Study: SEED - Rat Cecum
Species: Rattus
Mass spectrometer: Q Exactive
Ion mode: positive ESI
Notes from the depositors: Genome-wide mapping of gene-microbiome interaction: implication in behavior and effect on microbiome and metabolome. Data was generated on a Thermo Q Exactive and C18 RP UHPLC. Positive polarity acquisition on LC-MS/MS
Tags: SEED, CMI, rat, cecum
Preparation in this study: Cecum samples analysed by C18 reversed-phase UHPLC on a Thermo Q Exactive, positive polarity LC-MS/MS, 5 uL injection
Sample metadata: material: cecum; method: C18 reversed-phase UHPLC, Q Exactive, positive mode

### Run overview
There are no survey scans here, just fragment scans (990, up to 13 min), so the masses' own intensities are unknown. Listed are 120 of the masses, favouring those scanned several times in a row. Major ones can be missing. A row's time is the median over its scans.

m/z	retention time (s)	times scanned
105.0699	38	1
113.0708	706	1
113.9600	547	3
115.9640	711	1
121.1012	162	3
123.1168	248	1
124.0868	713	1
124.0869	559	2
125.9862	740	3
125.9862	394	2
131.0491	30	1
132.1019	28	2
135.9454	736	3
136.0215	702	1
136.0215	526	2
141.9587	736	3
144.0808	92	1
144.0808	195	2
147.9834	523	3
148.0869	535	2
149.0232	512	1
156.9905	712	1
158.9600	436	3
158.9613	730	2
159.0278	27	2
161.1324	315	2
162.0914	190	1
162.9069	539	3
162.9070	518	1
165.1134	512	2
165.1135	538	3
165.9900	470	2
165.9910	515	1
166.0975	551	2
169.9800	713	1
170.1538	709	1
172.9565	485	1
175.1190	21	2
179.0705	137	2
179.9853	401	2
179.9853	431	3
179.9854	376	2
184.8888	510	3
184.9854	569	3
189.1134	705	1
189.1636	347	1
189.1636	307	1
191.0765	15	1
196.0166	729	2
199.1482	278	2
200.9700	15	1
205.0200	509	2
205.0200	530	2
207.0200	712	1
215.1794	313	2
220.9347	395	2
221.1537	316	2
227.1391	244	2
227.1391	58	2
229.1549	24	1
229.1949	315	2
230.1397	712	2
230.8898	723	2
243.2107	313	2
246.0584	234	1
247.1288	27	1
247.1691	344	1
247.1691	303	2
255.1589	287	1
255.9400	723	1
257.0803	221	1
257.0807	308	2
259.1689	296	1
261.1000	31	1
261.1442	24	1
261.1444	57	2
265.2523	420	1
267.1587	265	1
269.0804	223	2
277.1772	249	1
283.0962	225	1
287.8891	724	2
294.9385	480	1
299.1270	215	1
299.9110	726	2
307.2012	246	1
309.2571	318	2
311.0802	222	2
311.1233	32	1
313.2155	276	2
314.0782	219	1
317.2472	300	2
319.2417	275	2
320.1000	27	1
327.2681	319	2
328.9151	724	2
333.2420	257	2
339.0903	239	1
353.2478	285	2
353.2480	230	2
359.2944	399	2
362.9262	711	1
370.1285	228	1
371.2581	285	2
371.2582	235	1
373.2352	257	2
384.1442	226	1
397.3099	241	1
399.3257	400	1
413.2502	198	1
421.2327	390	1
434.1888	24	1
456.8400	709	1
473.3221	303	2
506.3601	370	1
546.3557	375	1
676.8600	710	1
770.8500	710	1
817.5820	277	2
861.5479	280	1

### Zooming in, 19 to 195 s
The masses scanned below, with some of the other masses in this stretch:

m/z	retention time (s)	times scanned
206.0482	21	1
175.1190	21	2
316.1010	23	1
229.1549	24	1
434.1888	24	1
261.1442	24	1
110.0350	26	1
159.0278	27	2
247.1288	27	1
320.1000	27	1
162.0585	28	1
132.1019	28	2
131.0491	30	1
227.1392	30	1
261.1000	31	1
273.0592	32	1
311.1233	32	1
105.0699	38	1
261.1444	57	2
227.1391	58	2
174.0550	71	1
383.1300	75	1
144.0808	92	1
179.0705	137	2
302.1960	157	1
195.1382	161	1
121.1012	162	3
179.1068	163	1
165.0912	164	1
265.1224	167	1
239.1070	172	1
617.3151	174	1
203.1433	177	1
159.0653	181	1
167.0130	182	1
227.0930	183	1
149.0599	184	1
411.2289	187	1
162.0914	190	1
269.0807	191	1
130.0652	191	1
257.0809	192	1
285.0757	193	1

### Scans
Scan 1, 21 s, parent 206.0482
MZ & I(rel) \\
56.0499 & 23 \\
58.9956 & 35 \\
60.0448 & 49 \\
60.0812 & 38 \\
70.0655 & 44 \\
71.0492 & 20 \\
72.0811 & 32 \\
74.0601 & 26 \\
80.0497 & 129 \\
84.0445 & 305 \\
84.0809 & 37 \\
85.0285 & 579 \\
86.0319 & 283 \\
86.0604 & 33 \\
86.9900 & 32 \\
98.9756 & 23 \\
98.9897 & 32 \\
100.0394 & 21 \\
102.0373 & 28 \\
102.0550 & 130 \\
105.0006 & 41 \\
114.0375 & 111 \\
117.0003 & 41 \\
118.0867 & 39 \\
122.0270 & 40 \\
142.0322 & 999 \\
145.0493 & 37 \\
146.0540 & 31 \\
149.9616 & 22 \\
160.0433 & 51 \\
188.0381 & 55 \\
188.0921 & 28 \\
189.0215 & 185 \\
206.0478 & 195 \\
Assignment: Composition C7H12NO4S+; not identified further. Likely class: Carboxylic acids and derivatives.
Chance of each structure for C7H11NO4S [M+H]+: 4-[[(1R)-1-carboxy-2-sulfanylethyl]amino]but-2-enoic acid, O=C(O)C=CCNC(CS)C(=O)O 19% | O=C(O)CCC1NC(C(=O)O)CS1 (in silico) 8% | 4-[(2R)-2-amino-2-carboxyethyl]sulfanylbut-2-enoic acid, NC(CSCC=CC(=O)O)C(=O)O 4% | NC(CSC1COC(=O)C1)C(=O)O (in silico) 3% | other 66%
Fragment ions: 60.0448 = C2H6NO+ | 70.0655 = C4H8N+ | 80.0497 = C5H6N+ | 84.0445 = C4H6NO+ | 85.0285 = C4H5O2+ | 102.0550 = C4H8NO2+ | 105.0006 = C3H5O2S+ | 114.0375 = C5H8NS+ | 117.0003 = C4H5O2S+ | 142.0322 = C6H8NOS+ | 160.0433 = C6H10NO2S+ | 188.0381 = C7H10NO3S+ | 189.0215 = C7H9O4S+ | 206.0478 = C7H12NO4S+ (precursor)

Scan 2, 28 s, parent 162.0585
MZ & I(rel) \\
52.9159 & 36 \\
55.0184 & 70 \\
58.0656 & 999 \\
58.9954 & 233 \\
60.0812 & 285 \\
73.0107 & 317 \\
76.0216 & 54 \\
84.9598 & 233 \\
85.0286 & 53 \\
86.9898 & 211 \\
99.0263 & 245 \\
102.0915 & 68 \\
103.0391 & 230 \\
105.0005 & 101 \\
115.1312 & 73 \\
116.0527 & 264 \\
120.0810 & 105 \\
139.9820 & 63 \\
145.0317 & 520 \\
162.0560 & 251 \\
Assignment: Ion C6H12NO2S+, likely [M+H]+ of C6H11NO2S; structure open. Likely class: Carboxylic acids and derivatives.
Chance of each structure for C6H11NO2S [M+H]+: CC1(C)NC(C(=O)O)CS1 13% | 2-ethyl-1,3-thiazolidine-4-carboxylic acid, CCC1NC(C(=O)O)CS1 12% | other 75%
Fragment ions: 55.0184 = C3H3O+ | 58.0656 = C3H8N+ | 58.9954 = C2H3S+ | 60.0812 = C3H10N+ | 73.0107 = C3H5S+ | 76.0216 = C2H6NS+ | 85.0286 = C4H5O2+ | 86.9898 = C3H3OS+ | 99.0263 = C5H7S+ | 102.0915 = C5H12NO+ | 105.0005 = C3H5O2S+ | 116.0527 = C5H10NS+ | 145.0317 = C6H9O2S+

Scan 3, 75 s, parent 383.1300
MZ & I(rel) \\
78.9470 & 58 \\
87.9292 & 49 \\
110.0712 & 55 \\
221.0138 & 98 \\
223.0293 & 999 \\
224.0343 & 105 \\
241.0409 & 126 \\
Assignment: Fragments with one fitting formula: 110.0712 C5H8N3+. Candidate ion formulas, none certain: C17H24ClN4O2S+ 0.18. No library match.

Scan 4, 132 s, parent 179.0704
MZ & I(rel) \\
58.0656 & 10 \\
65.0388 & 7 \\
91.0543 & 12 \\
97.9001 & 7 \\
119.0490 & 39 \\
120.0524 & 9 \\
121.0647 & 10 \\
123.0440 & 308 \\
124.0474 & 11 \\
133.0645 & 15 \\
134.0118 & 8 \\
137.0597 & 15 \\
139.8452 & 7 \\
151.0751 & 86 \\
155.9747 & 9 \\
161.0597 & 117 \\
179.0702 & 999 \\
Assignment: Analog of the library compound (O=C1CCc2ccc(O)cc2O1); mass difference +14.0157, +CH2. Likely C10H10O3, observed as [M+H]+. The scaffold is a hypothesis.
Fragment ions: 119.0490 = C8H7O+ | 121.0647 = C8H9O+ | 123.0440 = C7H7O2+ | 133.0645 = C9H9O+ | 137.0597 = C8H9O2+ | 151.0751 = C9H11O2+ | 161.0597 = C10H9O2+ | 179.0702 = C10H11O3+ (precursor)

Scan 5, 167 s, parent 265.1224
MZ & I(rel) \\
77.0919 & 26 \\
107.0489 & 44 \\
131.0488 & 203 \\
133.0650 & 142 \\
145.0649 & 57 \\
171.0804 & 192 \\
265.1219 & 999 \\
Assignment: Composition C18H17O2+; not identified further.
Fragment ions: 107.0489 = C7H7O+ | 131.0488 = C9H7O+ | 133.0650 = C9H9O+ | 145.0649 = C10H9O+ | 171.0804 = C12H11O+ | 265.1219 = C18H17O2+ (precursor)

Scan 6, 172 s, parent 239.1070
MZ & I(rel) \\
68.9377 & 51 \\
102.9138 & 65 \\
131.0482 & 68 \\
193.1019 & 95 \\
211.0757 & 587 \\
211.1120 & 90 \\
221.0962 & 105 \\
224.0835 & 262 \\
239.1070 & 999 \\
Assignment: Composition C16H15O2+; not identified further.
Fragment ions: 131.0482 = C9H7O+ | 193.1019 = C15H13+ | 211.0757 = C14H11O2+ | 211.1120 = C15H15O+ | 221.0962 = C16H13O+ | 224.0835 = C15H12O2+• | 239.1070 = C16H15O2+ (precursor)

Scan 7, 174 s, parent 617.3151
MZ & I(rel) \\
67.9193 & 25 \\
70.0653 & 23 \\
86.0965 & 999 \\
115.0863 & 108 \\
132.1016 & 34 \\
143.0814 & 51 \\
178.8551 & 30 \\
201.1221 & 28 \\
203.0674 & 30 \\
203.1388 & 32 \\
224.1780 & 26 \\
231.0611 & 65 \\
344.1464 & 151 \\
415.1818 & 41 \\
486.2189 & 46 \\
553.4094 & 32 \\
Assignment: Ion C26H45N6O11+, likely [M+H]+ of C26H44N6O11; structure open.
Fragment ions: 86.0965 = C5H12N+ | 115.0863 = C5H11N2O+ | 143.0814 = C6H11N2O2+ | 231.0611 = C8H11N2O6+ | 415.1818 = C17H27N4O8+ | 486.2189 = C20H32N5O9+

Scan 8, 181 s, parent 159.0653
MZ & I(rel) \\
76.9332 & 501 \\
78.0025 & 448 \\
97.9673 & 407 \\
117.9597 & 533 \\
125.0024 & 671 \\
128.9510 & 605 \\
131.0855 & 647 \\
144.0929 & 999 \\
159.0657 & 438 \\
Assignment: Tentative composition C7H11O4+. A better scan would help confirm this.

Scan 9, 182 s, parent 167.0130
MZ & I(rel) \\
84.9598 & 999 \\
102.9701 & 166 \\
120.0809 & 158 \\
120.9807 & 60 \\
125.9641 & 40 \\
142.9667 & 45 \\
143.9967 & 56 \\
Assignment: Likely calcium adduct ion: CaC5H7N2O2+.

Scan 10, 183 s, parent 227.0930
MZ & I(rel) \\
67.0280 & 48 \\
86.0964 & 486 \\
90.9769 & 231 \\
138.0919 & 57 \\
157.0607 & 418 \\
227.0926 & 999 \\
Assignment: Fragments with one fitting formula: 86.0964 C5H12N+. Commonly read as 86.0964 (leucine or isoleucine immonium), though other structures fit. No confident formula. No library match.

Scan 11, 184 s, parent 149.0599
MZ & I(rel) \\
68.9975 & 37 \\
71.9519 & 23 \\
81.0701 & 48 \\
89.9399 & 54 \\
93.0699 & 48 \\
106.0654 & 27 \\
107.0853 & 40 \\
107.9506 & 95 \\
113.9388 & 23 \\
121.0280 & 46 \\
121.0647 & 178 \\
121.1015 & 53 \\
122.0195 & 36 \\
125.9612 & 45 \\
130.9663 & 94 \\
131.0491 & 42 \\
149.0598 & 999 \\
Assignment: Composition C9H9O2+; not identified further.

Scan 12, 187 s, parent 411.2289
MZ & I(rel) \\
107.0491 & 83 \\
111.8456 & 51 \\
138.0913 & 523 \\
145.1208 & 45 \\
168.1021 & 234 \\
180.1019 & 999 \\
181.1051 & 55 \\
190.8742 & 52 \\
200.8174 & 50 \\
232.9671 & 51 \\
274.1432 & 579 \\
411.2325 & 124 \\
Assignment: Ion C24H31N2O4+, likely [M+H]+ of C24H30N2O4; structure open.
Fragment ions: 107.0491 = C7H7O+ | 138.0913 = C8H12NO+ | 168.1021 = C9H14NO2+ | 180.1019 = C10H14NO2+ | 274.1432 = C16H20NO3+ | 411.2325 = C24H31N2O4+ (precursor)

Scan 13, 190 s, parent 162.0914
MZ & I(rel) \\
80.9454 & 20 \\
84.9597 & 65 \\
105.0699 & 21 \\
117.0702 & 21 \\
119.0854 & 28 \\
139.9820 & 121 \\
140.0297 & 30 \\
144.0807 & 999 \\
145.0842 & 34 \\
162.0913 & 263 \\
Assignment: Likely Indole-3-ethanol, OCCc1c[nH]c2ccccc12 (C10H11NO, [M+H]+). Likely class: Indoles and derivatives.
Chance of each structure for C10H11NO [M+H]+: Indole-3-ethanol, OCCc1c[nH]c2ccccc12 73% | other 27%
Fragment ions: 144.0807 = C10H10N+ | 162.0913 = C10H12NO+ (precursor)

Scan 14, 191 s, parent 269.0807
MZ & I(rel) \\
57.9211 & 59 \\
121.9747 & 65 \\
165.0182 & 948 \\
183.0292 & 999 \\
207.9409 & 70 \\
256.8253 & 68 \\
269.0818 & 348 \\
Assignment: Tentative composition C16H13O4+.

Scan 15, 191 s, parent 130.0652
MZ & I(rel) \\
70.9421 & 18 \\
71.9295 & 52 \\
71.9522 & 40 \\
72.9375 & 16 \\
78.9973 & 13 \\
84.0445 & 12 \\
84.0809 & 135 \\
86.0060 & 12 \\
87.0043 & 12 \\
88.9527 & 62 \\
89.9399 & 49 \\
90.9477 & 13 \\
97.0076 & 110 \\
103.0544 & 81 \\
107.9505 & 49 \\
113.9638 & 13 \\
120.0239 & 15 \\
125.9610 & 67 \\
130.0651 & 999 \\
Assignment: Composition C9H8N+; not identified further. Another ion of the same compound would help confirm this.

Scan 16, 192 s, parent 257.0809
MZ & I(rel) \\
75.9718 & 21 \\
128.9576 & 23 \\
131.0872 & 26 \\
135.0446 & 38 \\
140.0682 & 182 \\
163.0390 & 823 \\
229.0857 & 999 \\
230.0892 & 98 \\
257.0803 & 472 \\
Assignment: Composition C15H13O4+; not identified further.
Fragment ions: 163.0390 = C9H7O3+ | 229.0857 = C14H13O3+ | 257.0803 = C15H13O4+ (precursor)

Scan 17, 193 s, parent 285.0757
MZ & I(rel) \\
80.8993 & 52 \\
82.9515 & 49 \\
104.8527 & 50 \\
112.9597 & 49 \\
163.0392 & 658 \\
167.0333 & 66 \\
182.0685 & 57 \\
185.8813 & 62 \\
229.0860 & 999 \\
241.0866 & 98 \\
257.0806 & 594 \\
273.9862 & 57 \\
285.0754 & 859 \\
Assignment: [M+H]+ of C16H12O5; best candidate, uncertain: Prunetin, COc1cc(O)c2c(=O)c(-c3ccc(O)cc3)coc2c1.
Chance of each structure for C16H12O5 [M+H]+: Prunetin, COc1cc(O)c2c(=O)c(-c3ccc(O)cc3)coc2c1 66% | other 34%
Fragment ions: 163.0392 = C9H7O3+ | 167.0333 = C8H7O4+ | 229.0860 = C14H13O3+ | 241.0866 = C15H13O3+ | 257.0806 = C15H13O4+ | 285.0754 = C16H13O5+ (precursor)

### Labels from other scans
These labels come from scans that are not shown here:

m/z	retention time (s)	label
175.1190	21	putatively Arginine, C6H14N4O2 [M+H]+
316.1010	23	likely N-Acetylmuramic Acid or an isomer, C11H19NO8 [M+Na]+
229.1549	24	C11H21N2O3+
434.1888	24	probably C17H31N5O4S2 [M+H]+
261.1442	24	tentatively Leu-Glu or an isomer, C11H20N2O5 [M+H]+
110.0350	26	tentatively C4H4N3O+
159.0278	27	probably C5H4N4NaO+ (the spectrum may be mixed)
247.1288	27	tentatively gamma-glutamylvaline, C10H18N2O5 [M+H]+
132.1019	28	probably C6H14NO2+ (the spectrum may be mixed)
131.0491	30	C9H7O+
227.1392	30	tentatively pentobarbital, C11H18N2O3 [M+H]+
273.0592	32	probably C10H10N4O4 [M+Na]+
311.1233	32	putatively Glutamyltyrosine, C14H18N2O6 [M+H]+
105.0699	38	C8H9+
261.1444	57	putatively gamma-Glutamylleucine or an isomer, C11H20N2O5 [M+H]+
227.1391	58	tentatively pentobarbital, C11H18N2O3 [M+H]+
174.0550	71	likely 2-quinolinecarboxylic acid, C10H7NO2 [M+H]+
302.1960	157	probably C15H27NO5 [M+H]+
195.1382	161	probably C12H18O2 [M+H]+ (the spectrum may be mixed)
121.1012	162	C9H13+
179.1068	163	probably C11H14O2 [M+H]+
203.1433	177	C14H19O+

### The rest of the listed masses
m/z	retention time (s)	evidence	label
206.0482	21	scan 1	C7H12NO4S+
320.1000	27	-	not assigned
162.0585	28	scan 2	probably C6H11NO2S [M+H]+
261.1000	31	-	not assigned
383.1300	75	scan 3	not assigned
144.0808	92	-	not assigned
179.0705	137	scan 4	probably C10H10O3 [M+H]+
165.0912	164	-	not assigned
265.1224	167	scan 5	C18H17O2+
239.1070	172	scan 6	C16H15O2+
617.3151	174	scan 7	probably C26H44N6O11 [M+H]+
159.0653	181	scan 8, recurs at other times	tentatively C7H11O4+ (perhaps background, or a peak's tail)
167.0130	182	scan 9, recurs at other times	probably a calcium adduct ion (perhaps background, or a peak's tail)
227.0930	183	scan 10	not assigned
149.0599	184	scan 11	probably C9H9O2+
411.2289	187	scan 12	probably C24H30N2O4 [M+H]+
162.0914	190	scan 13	likely Indole-3-ethanol, C10H11NO [M+H]+
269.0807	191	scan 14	tentatively C16H13O4+
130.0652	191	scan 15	probably C9H8N+
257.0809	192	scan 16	C15H13O4+
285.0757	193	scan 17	tentatively Prunetin, C16H12O5 [M+H]+